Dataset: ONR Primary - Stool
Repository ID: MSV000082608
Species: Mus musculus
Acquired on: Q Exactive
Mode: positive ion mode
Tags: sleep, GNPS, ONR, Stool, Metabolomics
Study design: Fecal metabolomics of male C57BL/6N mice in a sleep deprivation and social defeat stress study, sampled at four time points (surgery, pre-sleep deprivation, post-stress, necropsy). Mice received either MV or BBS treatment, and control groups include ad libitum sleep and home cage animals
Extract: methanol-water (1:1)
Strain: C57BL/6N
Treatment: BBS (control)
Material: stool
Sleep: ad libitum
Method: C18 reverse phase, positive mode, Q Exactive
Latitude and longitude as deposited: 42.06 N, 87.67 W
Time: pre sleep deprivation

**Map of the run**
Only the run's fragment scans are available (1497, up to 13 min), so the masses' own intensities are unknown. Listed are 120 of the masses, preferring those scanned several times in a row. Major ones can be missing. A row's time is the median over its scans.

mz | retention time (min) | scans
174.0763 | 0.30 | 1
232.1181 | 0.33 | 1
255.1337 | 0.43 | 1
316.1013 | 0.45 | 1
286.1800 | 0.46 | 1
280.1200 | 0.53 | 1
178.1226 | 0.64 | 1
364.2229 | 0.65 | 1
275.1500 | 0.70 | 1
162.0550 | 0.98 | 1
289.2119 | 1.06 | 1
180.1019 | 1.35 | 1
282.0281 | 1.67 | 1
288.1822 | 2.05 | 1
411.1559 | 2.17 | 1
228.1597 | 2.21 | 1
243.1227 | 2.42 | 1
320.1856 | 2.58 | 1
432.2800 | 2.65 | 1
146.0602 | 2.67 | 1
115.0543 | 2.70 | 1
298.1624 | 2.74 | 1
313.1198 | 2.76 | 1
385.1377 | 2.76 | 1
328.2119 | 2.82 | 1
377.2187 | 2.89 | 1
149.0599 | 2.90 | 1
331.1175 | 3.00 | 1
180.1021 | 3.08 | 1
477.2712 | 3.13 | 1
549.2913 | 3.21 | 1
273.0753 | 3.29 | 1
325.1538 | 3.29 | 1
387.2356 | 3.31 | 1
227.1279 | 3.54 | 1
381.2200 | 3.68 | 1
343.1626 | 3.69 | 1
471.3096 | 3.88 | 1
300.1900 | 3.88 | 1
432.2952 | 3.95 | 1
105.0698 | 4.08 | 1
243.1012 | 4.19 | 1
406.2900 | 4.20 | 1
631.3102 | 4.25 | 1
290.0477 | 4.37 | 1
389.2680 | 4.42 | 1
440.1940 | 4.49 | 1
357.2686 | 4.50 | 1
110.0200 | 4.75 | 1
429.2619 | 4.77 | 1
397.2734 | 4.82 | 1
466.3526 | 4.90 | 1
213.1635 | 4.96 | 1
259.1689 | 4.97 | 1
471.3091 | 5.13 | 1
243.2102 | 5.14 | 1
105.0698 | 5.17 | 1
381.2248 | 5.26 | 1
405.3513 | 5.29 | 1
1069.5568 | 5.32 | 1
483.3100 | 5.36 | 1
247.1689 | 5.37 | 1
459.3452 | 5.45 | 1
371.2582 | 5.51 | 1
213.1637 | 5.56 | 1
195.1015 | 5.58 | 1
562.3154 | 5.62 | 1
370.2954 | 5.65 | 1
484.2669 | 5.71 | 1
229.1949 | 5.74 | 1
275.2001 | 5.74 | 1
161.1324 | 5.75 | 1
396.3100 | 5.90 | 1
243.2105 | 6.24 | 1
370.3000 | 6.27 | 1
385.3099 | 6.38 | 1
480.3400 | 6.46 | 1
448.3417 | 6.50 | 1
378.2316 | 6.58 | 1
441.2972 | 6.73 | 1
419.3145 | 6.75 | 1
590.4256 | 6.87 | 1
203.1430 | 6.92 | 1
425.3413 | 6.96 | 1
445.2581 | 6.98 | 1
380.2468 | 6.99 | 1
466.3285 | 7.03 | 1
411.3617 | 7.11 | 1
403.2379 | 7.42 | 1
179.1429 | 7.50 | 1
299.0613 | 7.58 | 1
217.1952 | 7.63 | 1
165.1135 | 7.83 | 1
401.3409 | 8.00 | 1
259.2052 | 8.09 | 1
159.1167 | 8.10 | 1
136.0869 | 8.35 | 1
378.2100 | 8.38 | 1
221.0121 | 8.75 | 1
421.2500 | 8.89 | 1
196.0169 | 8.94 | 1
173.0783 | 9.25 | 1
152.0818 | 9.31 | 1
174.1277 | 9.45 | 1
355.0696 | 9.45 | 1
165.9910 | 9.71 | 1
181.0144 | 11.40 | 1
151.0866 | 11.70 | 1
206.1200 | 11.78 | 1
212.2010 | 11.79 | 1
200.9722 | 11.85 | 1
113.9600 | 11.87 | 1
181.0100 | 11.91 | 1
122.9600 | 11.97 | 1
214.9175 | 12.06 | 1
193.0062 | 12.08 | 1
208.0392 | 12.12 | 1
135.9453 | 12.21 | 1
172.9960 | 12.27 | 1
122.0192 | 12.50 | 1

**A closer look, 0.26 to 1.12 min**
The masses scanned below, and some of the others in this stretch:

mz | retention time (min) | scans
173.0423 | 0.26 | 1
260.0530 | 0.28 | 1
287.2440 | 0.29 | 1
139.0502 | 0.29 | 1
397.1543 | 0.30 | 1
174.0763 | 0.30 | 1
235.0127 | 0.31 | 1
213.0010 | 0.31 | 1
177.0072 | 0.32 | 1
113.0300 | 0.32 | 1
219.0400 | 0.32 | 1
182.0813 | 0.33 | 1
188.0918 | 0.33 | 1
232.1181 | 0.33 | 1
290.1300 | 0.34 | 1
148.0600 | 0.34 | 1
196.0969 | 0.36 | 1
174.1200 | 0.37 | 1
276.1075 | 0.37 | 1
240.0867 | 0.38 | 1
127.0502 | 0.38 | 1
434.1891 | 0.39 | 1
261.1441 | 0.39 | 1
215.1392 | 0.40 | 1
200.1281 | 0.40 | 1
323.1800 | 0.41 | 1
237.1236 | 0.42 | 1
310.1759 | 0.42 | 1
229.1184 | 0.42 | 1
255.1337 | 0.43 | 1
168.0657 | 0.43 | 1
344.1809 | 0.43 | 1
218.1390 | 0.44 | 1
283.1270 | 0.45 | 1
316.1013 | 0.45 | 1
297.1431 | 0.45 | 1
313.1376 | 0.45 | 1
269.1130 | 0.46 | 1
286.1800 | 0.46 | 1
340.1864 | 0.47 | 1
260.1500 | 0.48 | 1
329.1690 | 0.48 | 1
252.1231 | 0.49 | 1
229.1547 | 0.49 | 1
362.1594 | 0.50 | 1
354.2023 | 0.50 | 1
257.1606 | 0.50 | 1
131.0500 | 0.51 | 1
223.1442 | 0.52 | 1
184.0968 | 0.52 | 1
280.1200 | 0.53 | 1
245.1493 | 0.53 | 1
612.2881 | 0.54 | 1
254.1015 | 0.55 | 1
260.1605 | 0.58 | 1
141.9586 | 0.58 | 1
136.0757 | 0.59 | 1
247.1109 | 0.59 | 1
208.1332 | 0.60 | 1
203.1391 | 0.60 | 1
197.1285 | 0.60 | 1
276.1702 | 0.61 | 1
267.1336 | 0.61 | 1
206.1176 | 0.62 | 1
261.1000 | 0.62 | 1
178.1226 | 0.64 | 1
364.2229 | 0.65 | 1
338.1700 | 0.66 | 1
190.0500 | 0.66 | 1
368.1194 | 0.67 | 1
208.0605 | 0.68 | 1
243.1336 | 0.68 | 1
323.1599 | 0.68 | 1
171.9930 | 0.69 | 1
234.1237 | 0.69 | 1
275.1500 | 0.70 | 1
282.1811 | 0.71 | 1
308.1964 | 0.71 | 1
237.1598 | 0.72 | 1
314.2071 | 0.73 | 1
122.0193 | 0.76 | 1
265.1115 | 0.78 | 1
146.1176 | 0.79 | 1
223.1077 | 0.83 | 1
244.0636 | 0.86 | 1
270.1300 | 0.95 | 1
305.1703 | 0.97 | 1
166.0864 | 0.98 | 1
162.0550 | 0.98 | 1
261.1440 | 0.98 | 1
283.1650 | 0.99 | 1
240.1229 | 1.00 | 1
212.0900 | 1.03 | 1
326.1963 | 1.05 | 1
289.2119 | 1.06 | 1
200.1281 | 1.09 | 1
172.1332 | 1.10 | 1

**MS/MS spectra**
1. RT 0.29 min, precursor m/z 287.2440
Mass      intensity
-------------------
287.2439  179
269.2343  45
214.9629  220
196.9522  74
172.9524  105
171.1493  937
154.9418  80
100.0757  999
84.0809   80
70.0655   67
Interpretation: [M+H]+ of C14H30N4O2, probably N1,N12-Diacetylspermine, CC(=O)NCCCNCCCCNCCCNC(C)=O. Estimated probability 0.70. Likely class: Carboximidic acids and derivatives.
Annotated peaks:
- m/z 70.0655 C4H8N+
- m/z 84.0809 C5H10N+
- m/z 100.0757 C5H10NO+ (*CCCNC(C)=O)
- m/z 171.1493 C9H19N2O+ (*CCCCNCCCNC(C)=O)
- m/z 269.2343 C14H29N4O+ (H2O lost)
- m/z 287.2439 precursor
Chance of each structure for C14H30N4O2 [M+H]+:
- N1,N12-Diacetylspermine, CC(=O)NCCCNCCCCNCCCNC(C)=O 0.70
- other 0.30

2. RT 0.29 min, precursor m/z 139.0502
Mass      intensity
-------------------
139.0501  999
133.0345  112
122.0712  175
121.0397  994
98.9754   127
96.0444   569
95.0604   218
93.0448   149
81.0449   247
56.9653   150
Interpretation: Tentatively Urocanic acid, O=C(O)C=Cc1cnc[nH]1 (C6H6N2O2, [M+H]+). Estimated probability 0.66.
Annotated peaks:
- m/z 81.0449 C4H5N2+ (C2H2O2 lost)
- m/z 93.0448 C5H5N2+ (CH2O2 lost)
- m/z 95.0604 C5H7N2+ (CO2 lost)
- m/z 96.0444 C5H6NO+ (HNCO lost)
- m/z 121.0397 C6H5N2O+ (H2O lost)
- m/z 139.0501 precursor
Chance of each structure for C6H6N2O2 [M+H]+:
- Urocanic acid, O=C(O)C=Cc1cnc[nH]1 0.66
- other 0.34

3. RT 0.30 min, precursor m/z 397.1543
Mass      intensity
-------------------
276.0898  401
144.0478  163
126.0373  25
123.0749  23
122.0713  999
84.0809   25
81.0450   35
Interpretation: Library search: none. Candidate ion formulas, none certain: C17H25N4O5S+, score 0.28. By mass alone: 122.0713 C6H8N3+.

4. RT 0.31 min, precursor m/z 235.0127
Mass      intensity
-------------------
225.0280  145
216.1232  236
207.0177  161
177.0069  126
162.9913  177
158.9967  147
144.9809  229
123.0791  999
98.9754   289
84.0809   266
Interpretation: Reads as metal adduct ion. Estimated probability 0.60.

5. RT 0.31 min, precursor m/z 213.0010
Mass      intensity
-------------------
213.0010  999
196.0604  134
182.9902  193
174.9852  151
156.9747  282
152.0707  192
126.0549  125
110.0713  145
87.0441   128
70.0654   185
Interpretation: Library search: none. No confident formula. Precursor loses CH2O to 182.9902.

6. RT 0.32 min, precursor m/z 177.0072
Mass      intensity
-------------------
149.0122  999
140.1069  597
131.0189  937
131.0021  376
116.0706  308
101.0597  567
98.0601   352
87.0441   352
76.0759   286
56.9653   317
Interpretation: Reads as calcium adduct ion (CaC4H9O5+). A better scan would help confirm this. Estimated probability 0.81.

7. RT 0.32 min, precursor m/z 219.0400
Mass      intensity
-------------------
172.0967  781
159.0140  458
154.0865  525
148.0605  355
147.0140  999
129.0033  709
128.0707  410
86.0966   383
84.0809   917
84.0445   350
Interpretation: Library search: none. No confident formula.

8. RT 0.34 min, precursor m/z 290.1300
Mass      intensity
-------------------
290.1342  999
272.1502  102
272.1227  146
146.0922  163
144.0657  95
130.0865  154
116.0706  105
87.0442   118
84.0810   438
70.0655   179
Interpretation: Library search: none. No confident formula. By mass alone: 87.0442 C4H7O2+, 84.0810 C5H10N+, 70.0655 C4H8N+. Possible markers: 84.0810 (lysine or pipecolate immonium), 70.0655 (proline immonium).

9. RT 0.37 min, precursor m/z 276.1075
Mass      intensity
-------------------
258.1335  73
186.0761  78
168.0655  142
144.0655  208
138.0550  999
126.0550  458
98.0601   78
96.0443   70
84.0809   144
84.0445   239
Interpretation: [M+H-H2O]+ of C11H19NO8, probably N-Acetylmuramic Acid, CC(=O)NC1C(O)OC(CO)C(O)C1OC(C)C(=O)O. Estimated probability 0.71. Likely class: Organooxygen compounds.
Annotated peaks:
- m/z 84.0445 C4H6NO+ (C7H12O6 lost)
- m/z 84.0809 C5H10N+ (C6H8O7 lost)
- m/z 96.0443 C5H6NO+ (C6H12O6 lost)
- m/z 98.0601 C5H8NO+ (C6H10O6 lost)
- m/z 126.0550 C6H8NO2+ (C5H10O5 lost)
- m/z 138.0550 C7H8NO2+ (C4H10O5 lost)
- m/z 144.0655 C6H10NO3+ (C5H8O4 lost)
- m/z 168.0655 C8H10NO3+ (C3H8O4 lost)
- m/z 186.0761 C8H12NO4+ (C3H6O3 lost)
Chance of each structure:
- N-Acetylmuramic Acid, CC(=O)NC1C(O)OC(CO)C(O)C1OC(C)C(=O)O as [M+H-H2O]+ 0.71
- CC(O)=NC1C2OCC(O2)C(O)C1OC(C)C(=O)O as [M+H]+ 0.17
- other 0.12

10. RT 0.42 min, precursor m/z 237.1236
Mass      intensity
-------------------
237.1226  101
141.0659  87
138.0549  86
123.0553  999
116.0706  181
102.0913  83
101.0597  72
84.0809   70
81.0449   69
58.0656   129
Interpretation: Best ion formula, uncertain: C12H17N2O3+. A better scan would help confirm this. Estimated probability 0.77.
Annotated peaks:
- m/z 58.0656 C3H8N+ (C9H9NO3 lost)
- m/z 81.0449 C4H5N2+ (C8H12O3 lost)
- m/z 84.0809 C5H10N+ (C7H7NO3 lost)
- m/z 101.0597 C5H9O2+ (C7H8N2O lost)
- m/z 102.0913 C5H12NO+ (C7H5NO2 lost)
- m/z 116.0706 C5H10NO2+ (C7H7NO lost)
- m/z 123.0553 C6H7N2O+ (C6H10O2 lost)
- m/z 138.0549 C7H8NO2+ (C5H9NO lost)
- m/z 141.0659 C6H9N2O2+ (C6H8O lost)
- m/z 237.1226 precursor

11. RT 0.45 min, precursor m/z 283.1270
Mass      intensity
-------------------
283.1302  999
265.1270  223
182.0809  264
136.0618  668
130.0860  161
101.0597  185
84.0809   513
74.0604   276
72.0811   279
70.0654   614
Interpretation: Best ion formula, uncertain: C13H19N2O5+. A better scan would help confirm this. Estimated probability 0.68.
Annotated peaks:
- m/z 70.0654 C4H8N+
- m/z 72.0811 C4H10N+
- m/z 74.0604 C3H8NO+
- m/z 84.0809 C5H10N+ (C8H9NO5 lost)
- m/z 101.0597 C5H9O2+ (C8H10N2O3 lost)
- m/z 130.0860 C6H12NO2+ (C7H7NO3 lost)
- m/z 182.0809 C9H12NO3+ (C4H7NO2 lost)
- m/z 283.1302 precursor

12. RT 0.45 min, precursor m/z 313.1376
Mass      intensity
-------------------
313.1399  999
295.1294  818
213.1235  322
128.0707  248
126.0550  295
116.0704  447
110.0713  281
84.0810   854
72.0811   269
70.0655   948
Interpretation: Best ion formula, uncertain: C14H21N2O6+. Estimated probability 0.68.
Annotated peaks:
- m/z 70.0655 C4H8N+
- m/z 72.0811 C4H10N+
- m/z 84.0810 C5H10N+
- m/z 116.0704 C5H10NO2+ (C9H11NO4 lost)
- m/z 126.0550 C6H8NO2+ (C8H13NO4 lost)
- m/z 128.0707 C6H10NO2+ (C8H11NO4 lost)
- m/z 213.1235 C10H17N2O3+ (C4H4O3 lost)
- m/z 295.1294 C14H19N2O5+ (H2O lost)
- m/z 313.1399 precursor
Chance of each structure for C14H20N2O6 [M+H]+:
- O=C(O)CCC(=O)N1CCCC1C(=O)N1CCCC1C(=O)O (in silico) 0.12
- other 0.88

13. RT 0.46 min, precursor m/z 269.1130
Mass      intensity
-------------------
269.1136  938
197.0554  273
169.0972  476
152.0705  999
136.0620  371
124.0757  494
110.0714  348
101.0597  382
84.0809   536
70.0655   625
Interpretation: Ion C12H17N2O5+, likely [M+H]+ of C12H16N2O5; structure open. Estimated probability 0.73.
Annotated peaks:
- m/z 70.0655 C4H8N+ (C8H9NO5 lost)
- m/z 84.0809 C5H10N+ (C7H7NO5 lost)
- m/z 101.0597 C5H9O2+ (C7H8N2O3 lost)
- m/z 124.0757 C7H10NO+ (C5H7NO4 lost)
- m/z 152.0705 C8H10NO2+ (C4H7NO3 lost)
- m/z 169.0972 C8H13N2O2+ (C4H4O3 lost)
- m/z 197.0554 C8H9N2O4+ (C4H8O lost)
- m/z 269.1136 precursor

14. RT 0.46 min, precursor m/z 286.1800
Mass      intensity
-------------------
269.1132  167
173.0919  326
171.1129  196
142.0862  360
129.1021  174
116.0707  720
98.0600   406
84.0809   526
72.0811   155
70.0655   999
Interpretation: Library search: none. Candidate ion formulas, none certain: C18H24NO2+, score 0.80. The first would be C18H23NO2 as [M+H]+. If C18H24NO2+: assigned ions: 142.0862 C7H12NO2+, 116.0707 C5H10NO2+, 98.0600 C5H8NO+, 84.0809 C5H10N+, 72.0811 C4H10N+, 70.0655 C4H8N+.

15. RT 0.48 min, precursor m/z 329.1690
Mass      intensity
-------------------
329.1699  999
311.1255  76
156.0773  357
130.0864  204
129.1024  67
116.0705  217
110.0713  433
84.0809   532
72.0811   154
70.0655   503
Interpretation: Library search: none. No confident formula. By mass alone: 130.0864 C6H12NO2+, 129.1024 C6H13N2O+, 116.0705 C5H10NO2+, 110.0713 C5H8N3+, 84.0809 C5H10N+, 72.0811 C4H10N+, 70.0655 C4H8N+. Possible markers: 110.0713 (histidine immonium), 84.0809 (lysine or pipecolate immonium), 70.0655 (proline immonium).

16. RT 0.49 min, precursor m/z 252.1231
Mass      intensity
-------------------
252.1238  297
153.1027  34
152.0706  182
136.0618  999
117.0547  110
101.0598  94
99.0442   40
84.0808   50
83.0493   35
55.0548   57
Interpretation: The ion is C13H18NO4+. A better scan would help confirm this.

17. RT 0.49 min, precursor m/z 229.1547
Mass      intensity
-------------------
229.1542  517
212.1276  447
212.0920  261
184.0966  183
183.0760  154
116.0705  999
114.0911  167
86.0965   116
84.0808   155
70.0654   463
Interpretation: Ion C11H21N2O3+, likely [M+H]+ of C11H20N2O3; structure open. Estimated probability 0.99. Likely class: Carboxylic acids and derivatives.
Annotated peaks:
- m/z 70.0654 C4H8N+ (C7H13NO3 lost)
- m/z 84.0808 C5H10N+ (C6H11NO3 lost)
- m/z 86.0965 C5H12N+ (C6H9NO3 lost)
- m/z 114.0911 C6H12NO+ (C5H9NO2 lost)
- m/z 116.0705 C5H10NO2+ (C6H11NO lost)
- m/z 184.0966 C9H14NO3+ (C2H7N lost)
- m/z 212.1276 C11H18NO3+ (NH3 lost)
- m/z 229.1542 precursor
Chance of each structure for C11H20N2O3 [M+H]+:
- 1-(6-aminohexanoyl)pyrrolidine-2-carboxylic acid, NCCCCCC(=O)N1CCCC1C(=O)O (in silico) 0.19
- other 0.81

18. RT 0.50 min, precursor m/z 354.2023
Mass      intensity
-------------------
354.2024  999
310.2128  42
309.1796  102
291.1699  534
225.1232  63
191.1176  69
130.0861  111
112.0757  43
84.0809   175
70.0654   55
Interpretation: Best ion formula, uncertain: C17H28N3O5+. Estimated probability 0.64.
Annotated peaks:
- m/z 70.0654 C4H8N+
- m/z 84.0809 C5H10N+
- m/z 112.0757 C6H10NO+
- m/z 130.0861 C6H12NO2+
- m/z 191.1176 C11H15N2O+ (C6H13NO4 lost)
- m/z 225.1232 C11H17N2O3+ (C6H11NO2 lost)
- m/z 291.1699 C16H23N2O3+ (CH5NO2 lost)
- m/z 309.1796 C16H25N2O4+ (CH3NO lost)
- m/z 310.2128 C16H28N3O3+ (CO2 lost)
- m/z 354.2024 precursor

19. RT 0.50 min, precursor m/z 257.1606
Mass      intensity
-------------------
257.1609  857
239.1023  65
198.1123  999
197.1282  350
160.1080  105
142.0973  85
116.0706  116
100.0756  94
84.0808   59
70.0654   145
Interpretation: Ion C11H21N4O3+, likely [M+H]+ of C11H20N4O3; structure open. Estimated probability 0.97. Likely class: Carboxylic acids and derivatives.
Annotated peaks:
- m/z 70.0654 C4H8N+ (C7H13N3O3 lost)
- m/z 84.0808 C5H10N+ (C6H11N3O3 lost)
- m/z 100.0756 C5H10NO+ (C6H11N3O2 lost)
- m/z 116.0706 C5H10NO2+ (C6H11N3O lost)
- m/z 142.0973 C6H12N3O+ (C5H9NO2 lost)
- m/z 160.1080 C6H14N3O2+ (C5H7NO lost)
- m/z 197.1282 C10H17N2O2+ (CH4N2O lost)
- m/z 198.1123 C10H16NO3+ (CH5N3 lost)
- m/z 257.1609 precursor
Chance of each structure for C11H20N4O3 [M+H]+:
- N=C(N)NCCCCC(=O)N1CCCC1C(=O)O (in silico) 0.20
- other 0.80

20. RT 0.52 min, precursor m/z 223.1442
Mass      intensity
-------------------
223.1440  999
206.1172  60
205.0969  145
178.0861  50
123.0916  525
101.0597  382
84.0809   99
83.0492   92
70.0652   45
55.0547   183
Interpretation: Best ion formula, uncertain: C12H19N2O2+. Estimated probability 0.64.
Annotated peaks:
- m/z 55.0547 C4H7+ (C8H12N2O2 lost)
- m/z 70.0652 C4H8N+ (C8H11NO2 lost)
- m/z 83.0492 C5H7O+ (C7H12N2O lost)
- m/z 84.0809 C5H10N+ (C7H9NO2 lost)
- m/z 101.0597 C5H9O2+ (C7H10N2 lost)
- m/z 123.0916 C7H11N2+ (C5H8O2 lost)
- m/z 178.0861 C10H12NO2+ (C2H7N lost)
- m/z 206.1172 C12H16NO2+ (NH3 lost)
- m/z 223.1440 precursor

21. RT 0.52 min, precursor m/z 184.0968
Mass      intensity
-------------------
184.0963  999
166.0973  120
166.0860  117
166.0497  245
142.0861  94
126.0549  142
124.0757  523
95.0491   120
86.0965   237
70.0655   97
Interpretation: The ion is C9H14NO3+. Estimated probability 0.98.
Annotated peaks:
- m/z 70.0655 C4H8N+ (C5H6O3 lost)
- m/z 86.0965 C5H12N+ (C4H2O3 lost)
- m/z 95.0491 C6H7O+ (C3H7NO2 lost)
- m/z 124.0757 C7H10NO+ (C2H4O2 lost)
- m/z 126.0549 C6H8NO2+ (C3H6O lost)
- m/z 142.0861 C7H12NO2+ (C2H2O lost)
- m/z 166.0860 C9H12NO2+ (H2O lost)
- m/z 184.0963 precursor

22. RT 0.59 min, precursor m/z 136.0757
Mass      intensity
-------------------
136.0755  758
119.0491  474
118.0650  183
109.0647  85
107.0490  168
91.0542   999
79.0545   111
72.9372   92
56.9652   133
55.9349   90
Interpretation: The ion is C8H10NO+. Estimated probability 1.00. Likely class: Phenols.
Annotated peaks:
- m/z 79.0545 C6H7+ (C2H3NO lost)
- m/z 91.0542 C7H7+ (CH3NO lost)
- m/z 107.0490 C7H7O+ (CH3N lost)
- m/z 109.0647 C7H9O+ (HCN lost)
- m/z 118.0650 C8H8N+ (H2O lost)
- m/z 119.0491 C8H7O+ (NH3 lost)
- m/z 136.0755 precursor

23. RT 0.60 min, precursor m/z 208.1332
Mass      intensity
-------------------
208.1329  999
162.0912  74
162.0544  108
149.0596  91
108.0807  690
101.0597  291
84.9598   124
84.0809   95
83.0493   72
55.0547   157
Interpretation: The ion is C12H18NO2+. Estimated probability 1.00.
Annotated peaks:
- m/z 55.0547 C4H7+ (C8H11NO2 lost)
- m/z 83.0493 C5H7O+ (C7H11NO lost)
- m/z 84.0809 C5H10N+ (C7H8O2 lost)
- m/z 101.0597 C5H9O2+ (C7H9N lost)
- m/z 108.0807 C7H10N+ (C5H8O2 lost)
- m/z 149.0596 C9H9O2+ (C3H9N lost)
- m/z 162.0912 C10H12NO+ (C2H6O lost)
- m/z 208.1329 precursor

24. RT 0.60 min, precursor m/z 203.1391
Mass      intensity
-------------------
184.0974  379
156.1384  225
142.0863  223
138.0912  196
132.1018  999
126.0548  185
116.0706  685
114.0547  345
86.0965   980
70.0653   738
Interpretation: The ion is C9H19N2O3+. Estimated probability 1.00. Likely class: Carboxylic acids and derivatives.
Annotated peaks:
- m/z 70.0653 C4H8N+ (C5H11NO3 lost)
- m/z 86.0965 C5H12N+ (C4H7NO3 lost)
- m/z 114.0547 C5H8NO2+ (C4H11NO lost)
- m/z 116.0706 C5H10NO2+ (C4H9NO lost)
- m/z 126.0548 C6H8NO2+
- m/z 132.1018 C6H14NO2+ (C3H5NO lost)
- m/z 138.0912 C8H12NO+
- m/z 142.0863 C7H12NO2+ (C2H7NO lost)

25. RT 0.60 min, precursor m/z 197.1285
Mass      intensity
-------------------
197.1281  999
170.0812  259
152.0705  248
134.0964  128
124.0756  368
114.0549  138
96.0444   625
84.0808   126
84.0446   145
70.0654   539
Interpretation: The ion is C10H17N2O2+. May be an in-source fragment. Estimated probability 1.00.
Annotated peaks:
- m/z 70.0654 C4H8N+ (C6H9NO2 lost)
- m/z 84.0446 C4H6NO+ (C6H11NO lost)
- m/z 84.0808 C5H10N+ (C5H7NO2 lost)
- m/z 96.0444 C5H6NO+ (C5H11NO lost)
- m/z 114.0549 C5H8NO2+ (C5H9N lost)
- m/z 124.0756 C7H10NO+ (C3H7NO lost)
- m/z 134.0964 C9H12N+ (CH5NO2 lost)
- m/z 152.0705 C8H10NO2+ (C2H7N lost)
- m/z 197.1281 precursor

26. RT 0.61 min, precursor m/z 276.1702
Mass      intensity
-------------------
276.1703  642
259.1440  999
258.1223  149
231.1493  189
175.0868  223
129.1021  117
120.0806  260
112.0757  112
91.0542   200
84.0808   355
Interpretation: The ion is C15H22N3O2+. Estimated probability 1.00. Likely class: Carboxylic acids and derivatives.
Annotated peaks:
- m/z 84.0808 C5H10N+ (C10H12N2O2 lost)
- m/z 91.0542 C7H7+ (C8H15N3O2 lost)
- m/z 112.0757 C6H10NO+ (C9H12N2O lost)
- m/z 120.0806 C8H10N+ (C7H12N2O2 lost)
- m/z 129.1021 C6H13N2O+ (C9H9NO lost)
- m/z 175.0868 C10H11N2O+ (C5H11NO lost)
- m/z 231.1493 C14H19N2O+ (CH3NO lost)
- m/z 259.1440 C15H19N2O2+ (NH3 lost)
- m/z 276.1703 precursor
Chance of each structure for C15H21N3O2 [M+H]+:
- 3-(4-aminobutyl)-6-benzylpiperazine-2,5-dione, NCCCCC1NC(=O)C(Cc2ccccc2)NC1=O 0.41
- other 0.59

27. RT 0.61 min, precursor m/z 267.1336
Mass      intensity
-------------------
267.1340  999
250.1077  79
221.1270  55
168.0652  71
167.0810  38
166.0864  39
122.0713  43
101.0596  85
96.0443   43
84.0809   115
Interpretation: The ion is C13H19N2O4+. Estimated probability 0.98.
Annotated peaks:
- m/z 84.0809 C5H10N+ (C8H9NO4 lost)
- m/z 96.0443 C5H6NO+ (C8H13NO3 lost)
- m/z 101.0596 C5H9O2+ (C8H10N2O2 lost)
- m/z 166.0864 C9H12NO2+ (C4H7NO2 lost)
- m/z 167.0810 C8H11N2O2+ (C5H8O2 lost)
- m/z 168.0652 C8H10NO3+ (C5H9NO lost)
- m/z 250.1077 C13H16NO4+ (NH3 lost)
- m/z 267.1340 precursor

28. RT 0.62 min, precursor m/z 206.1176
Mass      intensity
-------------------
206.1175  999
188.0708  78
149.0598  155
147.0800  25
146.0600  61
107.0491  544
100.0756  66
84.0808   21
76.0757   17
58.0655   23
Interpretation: Ion C12H16NO2+, likely [M+H]+ of C12H15NO2; structure open. Estimated probability 0.73.
Annotated peaks:
- m/z 58.0655 C3H8N+ (C9H8O2 lost)
- m/z 100.0756 C5H10NO+ (C7H6O lost)
- m/z 107.0491 C7H7O+ (C5H9NO lost)
- m/z 146.0600 C9H8NO+ (C3H8O lost)
- m/z 147.0800 C10H11O+ (C2H5NO lost)
- m/z 149.0598 C9H9O2+ (C3H7N lost)
- m/z 206.1175 precursor
Chance of each structure:
- N-cyclopropyl-3-(4-hydroxyphenyl)propanamide, O=C(CCc1ccc(O)cc1)NC1CC1 as [M+H]+ 0.43
- O=C(CCc1ccc(O)cc1)NCCCO as [M+H-H2O]+ (in silico) 0.03
- other 0.54

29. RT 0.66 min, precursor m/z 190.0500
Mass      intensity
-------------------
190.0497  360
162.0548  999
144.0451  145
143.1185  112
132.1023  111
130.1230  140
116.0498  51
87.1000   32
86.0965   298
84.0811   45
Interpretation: Ion C10H8NO3+, likely [M+H]+ of C10H7NO3; structure open. Estimated probability 0.97. Likely class: Quinolines and derivatives.
Annotated peaks:
- m/z 116.0498 C8H6N+ (C2H2O3 lost)
- m/z 144.0451 C9H6NO+ (CH2O2 lost)
- m/z 162.0548 C9H8NO2+ (CO lost)
- m/z 190.0497 precursor

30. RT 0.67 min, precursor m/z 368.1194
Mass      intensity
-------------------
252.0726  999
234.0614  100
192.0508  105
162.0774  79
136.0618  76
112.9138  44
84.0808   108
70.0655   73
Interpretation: Ion C14H18N5O7+, likely [M+H]+ of C14H17N5O7; structure open. Estimated probability 0.97. Likely class: Purine nucleosides.
Annotated peaks:
- m/z 70.0655 C4H8N+
- m/z 84.0808 C5H10N+
- m/z 136.0618 C5H6N5+
- m/z 162.0774 C7H8N5+
- m/z 252.0726 C9H10N5O4+ (C5H8O3 lost)
Chance of each structure for C14H17N5O7 [M+H]+:
- O=C(O)CC(Nc1ncnc2c1ncn2C1CC(O)C(CO)O1)C(=O)O (in silico) 0.21
- other 0.79

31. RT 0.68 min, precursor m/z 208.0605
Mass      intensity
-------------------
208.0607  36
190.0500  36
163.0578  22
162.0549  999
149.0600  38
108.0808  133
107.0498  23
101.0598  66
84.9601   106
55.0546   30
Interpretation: Ion C10H10NO4+, likely [M+H]+ of C10H9NO4; structure open. Estimated probability 0.91.
Annotated peaks:
- m/z 108.0808 C7H10N+ (C3O4 lost)
- m/z 162.0549 C9H8NO2+ (CH2O2 lost)
- m/z 208.0607 precursor

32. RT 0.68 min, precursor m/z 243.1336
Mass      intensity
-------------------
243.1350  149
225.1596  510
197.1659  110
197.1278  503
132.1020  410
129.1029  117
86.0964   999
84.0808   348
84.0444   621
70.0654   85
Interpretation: The ion is C11H19N2O4+. Estimated probability 1.00. Likely class: Carboxylic acids and derivatives.
Annotated peaks:
- m/z 70.0654 C4H8N+ (C7H11NO4 lost)
- m/z 84.0444 C4H6NO+ (C7H13NO3 lost)
- m/z 84.0808 C5H10N+ (C6H9NO4 lost)
- m/z 86.0964 C5H12N+ (C6H7NO4 lost)
- m/z 129.1029 C6H13N2O+ (C5H6O3 lost)
- m/z 132.1020 C6H14NO2+ (C5H5NO2 lost)
- m/z 197.1278 C10H17N2O2+ (CH2O2 lost)
- m/z 243.1350 precursor

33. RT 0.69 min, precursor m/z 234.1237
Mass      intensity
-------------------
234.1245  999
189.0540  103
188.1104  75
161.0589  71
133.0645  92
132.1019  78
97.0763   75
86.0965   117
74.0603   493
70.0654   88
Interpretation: Best ion formula, uncertain: C12H16N3O2+. Estimated probability 0.59.
Annotated peaks:
- m/z 70.0654 C4H8N+ (C8H8N2O2 lost)
- m/z 74.0603 C3H8NO+ (C9H8N2O lost)
- m/z 86.0965 C5H12N+ (C7H4N2O2 lost)
- m/z 97.0763 C5H9N2+ (C7H7NO2 lost)
- m/z 133.0645 C9H9O+ (C3H7N3O lost)
- m/z 161.0589 C10H9O2+ (C2H7N3 lost)
- m/z 234.1245 precursor

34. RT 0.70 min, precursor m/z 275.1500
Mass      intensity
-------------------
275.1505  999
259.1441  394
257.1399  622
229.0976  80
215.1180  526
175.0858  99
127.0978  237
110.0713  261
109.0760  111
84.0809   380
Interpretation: The ion is C14H19N4O2+. Estimated probability 0.97.
Annotated peaks:
- m/z 84.0809 C5H10N+ (C9H9N3O2 lost)
- m/z 109.0760 C6H9N2+ (C8H10N2O2 lost)
- m/z 110.0713 C5H8N3+ (C9H11NO2 lost)
- m/z 127.0978 C5H11N4+ (C9H8O2 lost)
- m/z 175.0858 C10H11N2O+ (C4H8N2O lost)
- m/z 215.1180 C13H15N2O+ (CH4N2O lost)
- m/z 229.0976 C13H13N2O2+ (CH6N2 lost)
- m/z 257.1399 C14H17N4O+ (H2O lost)
- m/z 275.1505 precursor

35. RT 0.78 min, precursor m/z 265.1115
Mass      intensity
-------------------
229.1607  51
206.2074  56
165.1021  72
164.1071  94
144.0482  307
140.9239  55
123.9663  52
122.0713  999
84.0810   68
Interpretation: The ion is C12H17N4OS+. Estimated probability 0.99. Likely class: Diazines.
Annotated peaks:
- m/z 84.0810 C5H10N+ (C7H7N3OS lost)
- m/z 122.0713 C6H8N3+ (C6H9NOS lost)
- m/z 144.0482 C6H10NOS+ (C6H7N3 lost)
- m/z 164.1071 C10H14NO+ (C2H3N3S lost)
- m/z 165.1021 C9H13N2O+ (C3H4N2S lost)

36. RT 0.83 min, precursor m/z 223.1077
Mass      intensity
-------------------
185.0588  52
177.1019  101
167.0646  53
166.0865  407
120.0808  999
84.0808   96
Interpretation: Glycyl-phenylalanine, NCC(=O)NC(Cc1ccccc1)C(=O)O or a close isomer (C11H14N2O3, [M+H]+). Estimated probability 0.93. Likely class: Carboxylic acids and derivatives.
Annotated peaks:
- m/z 84.0808 C5H10N+ (C6H5NO3 lost)
- m/z 120.0808 C8H10N+ (C3H5NO3 lost)
- m/z 166.0865 C9H12NO2+ (C2H3NO lost)
- m/z 177.1019 C10H13N2O+ (CH2O2 lost)

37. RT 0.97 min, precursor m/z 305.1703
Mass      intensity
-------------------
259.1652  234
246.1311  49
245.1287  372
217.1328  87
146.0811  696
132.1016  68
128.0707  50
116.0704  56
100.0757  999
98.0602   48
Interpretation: Ion C13H25N2O6+, likely [M+H]+ of C13H24N2O6; structure open. Estimated probability 0.95. Likely class: Carboxylic acids and derivatives.
Annotated peaks:
- m/z 98.0602 C5H8NO+
- m/z 100.0757 C5H10NO+
- m/z 116.0704 C5H10NO2+ (C8H15NO4 lost)
- m/z 128.0707 C6H10NO2+ (C7H15NO4 lost)
- m/z 132.1016 C6H14NO2+ (C7H11NO4 lost)
- m/z 146.0811 C6H12NO3+ (C7H13NO3 lost)
- m/z 259.1652 C12H23N2O4+ (CH2O2 lost)
Chance of each structure for C13H24N2O6 [M+H]+:
- CCC(C)C(NC(=O)C(NC(C)C(=O)O)C(C)O)C(=O)O (in silico) 0.05
- CCC(C)C(NC(=O)C(C)NC(C(=O)O)C(C)O)C(=O)O (in silico) 0.05
- other 0.90

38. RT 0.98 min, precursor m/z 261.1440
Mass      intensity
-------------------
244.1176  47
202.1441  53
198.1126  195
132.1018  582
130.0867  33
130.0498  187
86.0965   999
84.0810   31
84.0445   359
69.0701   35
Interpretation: [M+H]+, C11H20N2O5, CC(C)CC(NC(=O)CCC(N)C(=O)O)C(=O)O, gamma-Glutamylleucine [level 2] No standard was run, so an isomer is possible. Compound class: Carboxylic acids and derivatives.
Annotated peaks:
- m/z 84.0445 C4H6NO+ (C7H15NO4 lost)
- m/z 86.0965 C5H12N+ (C6H9NO5 lost)
- m/z 130.0498 C5H8NO3+ (C6H13NO2 lost)
- m/z 132.1018 C6H14NO2+ (C5H7NO3 lost)
- m/z 198.1126 C10H16NO3+ (CH5NO2 lost)
- m/z 244.1176 C11H18NO5+ (NH3 lost)

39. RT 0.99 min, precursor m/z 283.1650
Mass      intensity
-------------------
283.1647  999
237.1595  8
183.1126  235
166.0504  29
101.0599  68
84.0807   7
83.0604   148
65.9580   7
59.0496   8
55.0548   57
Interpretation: Best ion formula, uncertain: C14H23N2O4+. Estimated probability 0.62.
Annotated peaks:
- m/z 55.0548 C4H7+
- m/z 83.0604 C4H7N2+
- m/z 101.0599 C5H9O2+ (C9H14N2O2 lost)
- m/z 166.0504 C8H8NO3+ (C6H15NO lost)
- m/z 183.1126 C9H15N2O2+ (C5H8O2 lost)
- m/z 283.1647 precursor
Chance of each structure for C14H23N2O4 [M]+:
- Cc1n(CCCCC(=O)O)cc[n+]1CCCCC(=O)O (in silico) 0.16
- other 0.84

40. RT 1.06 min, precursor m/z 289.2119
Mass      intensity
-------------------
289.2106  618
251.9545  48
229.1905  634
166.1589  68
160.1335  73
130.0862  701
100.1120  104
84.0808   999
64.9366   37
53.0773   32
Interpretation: Ion C14H29N2O4+, likely [M+H]+ of C14H28N2O4; structure open. Estimated probability 0.96. Likely class: Carboxylic acids and derivatives.
Annotated peaks:
- m/z 84.0808 C5H10N+
- m/z 100.1120 C6H14N+ (C8H15NO4 lost)
- m/z 130.0862 C6H12NO2+ (C8H17NO2 lost)
- m/z 160.1335 C8H18NO2+ (C6H11NO2 lost)
- m/z 166.1589 C11H20N+ (C3H9NO4 lost)
- m/z 229.1905 C12H25N2O2+ (C2H4O2 lost)
- m/z 289.2106 precursor

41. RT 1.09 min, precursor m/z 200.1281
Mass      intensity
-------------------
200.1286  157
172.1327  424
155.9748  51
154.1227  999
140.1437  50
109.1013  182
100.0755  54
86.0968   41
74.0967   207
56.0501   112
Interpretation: The ion is C10H18NO3+. Estimated probability 1.00. Likely class: Carboxylic acids and derivatives.
Annotated peaks:
- m/z 56.0501 C3H6N+ (C7H12O3 lost)
- m/z 74.0967 C4H12N+ (C6H6O3 lost)
- m/z 86.0968 C5H12N+ (C5H6O3 lost)
- m/z 100.0755 C5H10NO+ (C5H8O2 lost)
- m/z 109.1013 C8H13+ (C2H5NO3 lost)
- m/z 154.1227 C9H16NO+ (CH2O2 lost)
- m/z 172.1327 C9H18NO2+ (CO lost)
- m/z 200.1286 precursor

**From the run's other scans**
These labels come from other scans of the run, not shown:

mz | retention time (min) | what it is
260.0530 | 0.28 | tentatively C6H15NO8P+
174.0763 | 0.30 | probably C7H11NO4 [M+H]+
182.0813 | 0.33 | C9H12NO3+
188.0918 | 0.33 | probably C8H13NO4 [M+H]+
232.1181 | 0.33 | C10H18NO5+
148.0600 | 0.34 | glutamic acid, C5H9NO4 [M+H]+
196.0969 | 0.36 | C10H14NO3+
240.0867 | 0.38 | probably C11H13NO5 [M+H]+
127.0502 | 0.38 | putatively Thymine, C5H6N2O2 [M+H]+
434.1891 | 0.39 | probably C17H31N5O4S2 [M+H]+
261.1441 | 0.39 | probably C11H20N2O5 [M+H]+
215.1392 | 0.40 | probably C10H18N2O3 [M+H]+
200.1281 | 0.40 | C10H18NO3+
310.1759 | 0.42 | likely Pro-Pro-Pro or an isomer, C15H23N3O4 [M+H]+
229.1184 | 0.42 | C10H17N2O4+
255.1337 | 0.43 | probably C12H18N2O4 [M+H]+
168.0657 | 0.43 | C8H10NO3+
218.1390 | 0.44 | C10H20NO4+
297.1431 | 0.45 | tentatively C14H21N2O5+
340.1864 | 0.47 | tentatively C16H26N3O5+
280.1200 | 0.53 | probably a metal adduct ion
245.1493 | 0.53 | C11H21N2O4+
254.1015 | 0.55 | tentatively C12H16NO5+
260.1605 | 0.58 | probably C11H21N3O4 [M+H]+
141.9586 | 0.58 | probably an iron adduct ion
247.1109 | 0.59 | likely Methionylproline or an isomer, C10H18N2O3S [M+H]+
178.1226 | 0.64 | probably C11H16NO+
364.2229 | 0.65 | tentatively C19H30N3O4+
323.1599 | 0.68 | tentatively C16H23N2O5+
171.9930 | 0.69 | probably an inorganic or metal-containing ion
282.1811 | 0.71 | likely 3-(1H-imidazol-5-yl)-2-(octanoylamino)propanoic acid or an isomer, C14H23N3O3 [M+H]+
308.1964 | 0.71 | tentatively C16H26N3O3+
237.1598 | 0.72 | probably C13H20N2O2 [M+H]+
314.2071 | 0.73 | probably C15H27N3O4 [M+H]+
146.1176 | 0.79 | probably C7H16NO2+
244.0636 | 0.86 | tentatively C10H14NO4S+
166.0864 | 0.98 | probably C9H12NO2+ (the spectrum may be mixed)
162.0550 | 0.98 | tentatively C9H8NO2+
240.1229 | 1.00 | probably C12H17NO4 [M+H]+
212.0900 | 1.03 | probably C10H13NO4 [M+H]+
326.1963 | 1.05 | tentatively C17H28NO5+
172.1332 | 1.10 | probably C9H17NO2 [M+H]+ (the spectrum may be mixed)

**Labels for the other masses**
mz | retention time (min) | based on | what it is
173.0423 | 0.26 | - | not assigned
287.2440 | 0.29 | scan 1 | likely N1,N12-Diacetylspermine, C14H30N4O2 [M+H]+
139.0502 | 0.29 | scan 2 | tentatively Urocanic acid, C6H6N2O2 [M+H]+
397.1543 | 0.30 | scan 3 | not assigned
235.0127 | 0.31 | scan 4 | probably a metal adduct ion
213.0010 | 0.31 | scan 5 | not assigned
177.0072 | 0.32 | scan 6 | probably a calcium adduct ion
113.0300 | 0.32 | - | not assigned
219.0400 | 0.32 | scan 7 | not assigned
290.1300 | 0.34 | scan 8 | not assigned
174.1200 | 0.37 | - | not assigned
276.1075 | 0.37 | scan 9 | likely N-Acetylmuramic Acid, C11H19NO8 [M+H-H2O]+
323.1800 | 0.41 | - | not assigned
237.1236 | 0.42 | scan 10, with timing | probably [M+H-H2O]+ of the molecule that gives 255.1337 (C12H18N2O4)
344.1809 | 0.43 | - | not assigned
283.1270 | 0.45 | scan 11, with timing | tentatively C13H19N2O5+, though it may just be [M+Na]+ of the molecule that gives 261.1441 (C11H20N2O5)
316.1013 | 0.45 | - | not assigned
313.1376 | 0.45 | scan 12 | tentatively C14H21N2O6+
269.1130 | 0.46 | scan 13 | probably C12H16N2O5 [M+H]+
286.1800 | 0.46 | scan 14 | not assigned
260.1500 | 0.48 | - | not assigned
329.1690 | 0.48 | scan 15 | not assigned
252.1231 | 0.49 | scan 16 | probably C13H18NO4+
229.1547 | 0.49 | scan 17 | probably C11H20N2O3 [M+H]+
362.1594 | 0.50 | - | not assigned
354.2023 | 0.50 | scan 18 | tentatively C17H28N3O5+
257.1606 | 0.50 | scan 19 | probably C11H20N4O3 [M+H]+
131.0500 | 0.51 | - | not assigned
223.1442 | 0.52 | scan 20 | tentatively C12H19N2O2+
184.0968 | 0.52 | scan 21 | C9H14NO3+
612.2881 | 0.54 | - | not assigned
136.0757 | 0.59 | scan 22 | C8H10NO+
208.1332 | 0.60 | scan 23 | C12H18NO2+
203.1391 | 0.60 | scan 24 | C9H19N2O3+
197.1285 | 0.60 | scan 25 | C10H17N2O2+
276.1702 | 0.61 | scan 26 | C15H22N3O2+
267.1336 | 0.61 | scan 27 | C13H19N2O4+
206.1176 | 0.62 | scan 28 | probably C12H15NO2 [M+H]+
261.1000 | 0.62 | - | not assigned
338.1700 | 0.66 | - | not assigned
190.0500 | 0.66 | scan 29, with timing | probably [M+H-H2O]+ of the molecule that gives 208.0605 (C10H9NO4)
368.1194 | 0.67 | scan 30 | probably C14H17N5O7 [M+H]+
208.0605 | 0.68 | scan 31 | probably C10H9NO4 [M+H]+
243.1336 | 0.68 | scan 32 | C11H19N2O4+
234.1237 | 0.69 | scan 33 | tentatively C12H16N3O2+
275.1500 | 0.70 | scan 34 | C14H19N4O2+
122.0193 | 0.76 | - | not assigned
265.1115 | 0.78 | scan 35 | C12H17N4OS+
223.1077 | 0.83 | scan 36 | Glycyl-phenylalanine or an isomer, C11H14N2O3 [M+H]+
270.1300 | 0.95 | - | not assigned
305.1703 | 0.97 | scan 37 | probably C13H24N2O6 [M+H]+
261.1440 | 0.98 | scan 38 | putatively gamma-Glutamylleucine or an isomer, C11H20N2O5 [M+H]+
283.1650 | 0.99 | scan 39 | tentatively C14H23N2O4+
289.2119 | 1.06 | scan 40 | probably C14H28N2O4 [M+H]+
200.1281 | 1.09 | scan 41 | C10H18NO3+

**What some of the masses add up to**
- At 0.43 min, 2 masses probably come from one molecule, C12H18N2O4: 255.1337 [M+H]+ and 237.1236 [M+H-H2O]+.
- At 0.68 min, 2 masses probably come from one molecule, C10H9NO4: 208.0605 [M+H]+ and 190.0500 [M+H-H2O]+.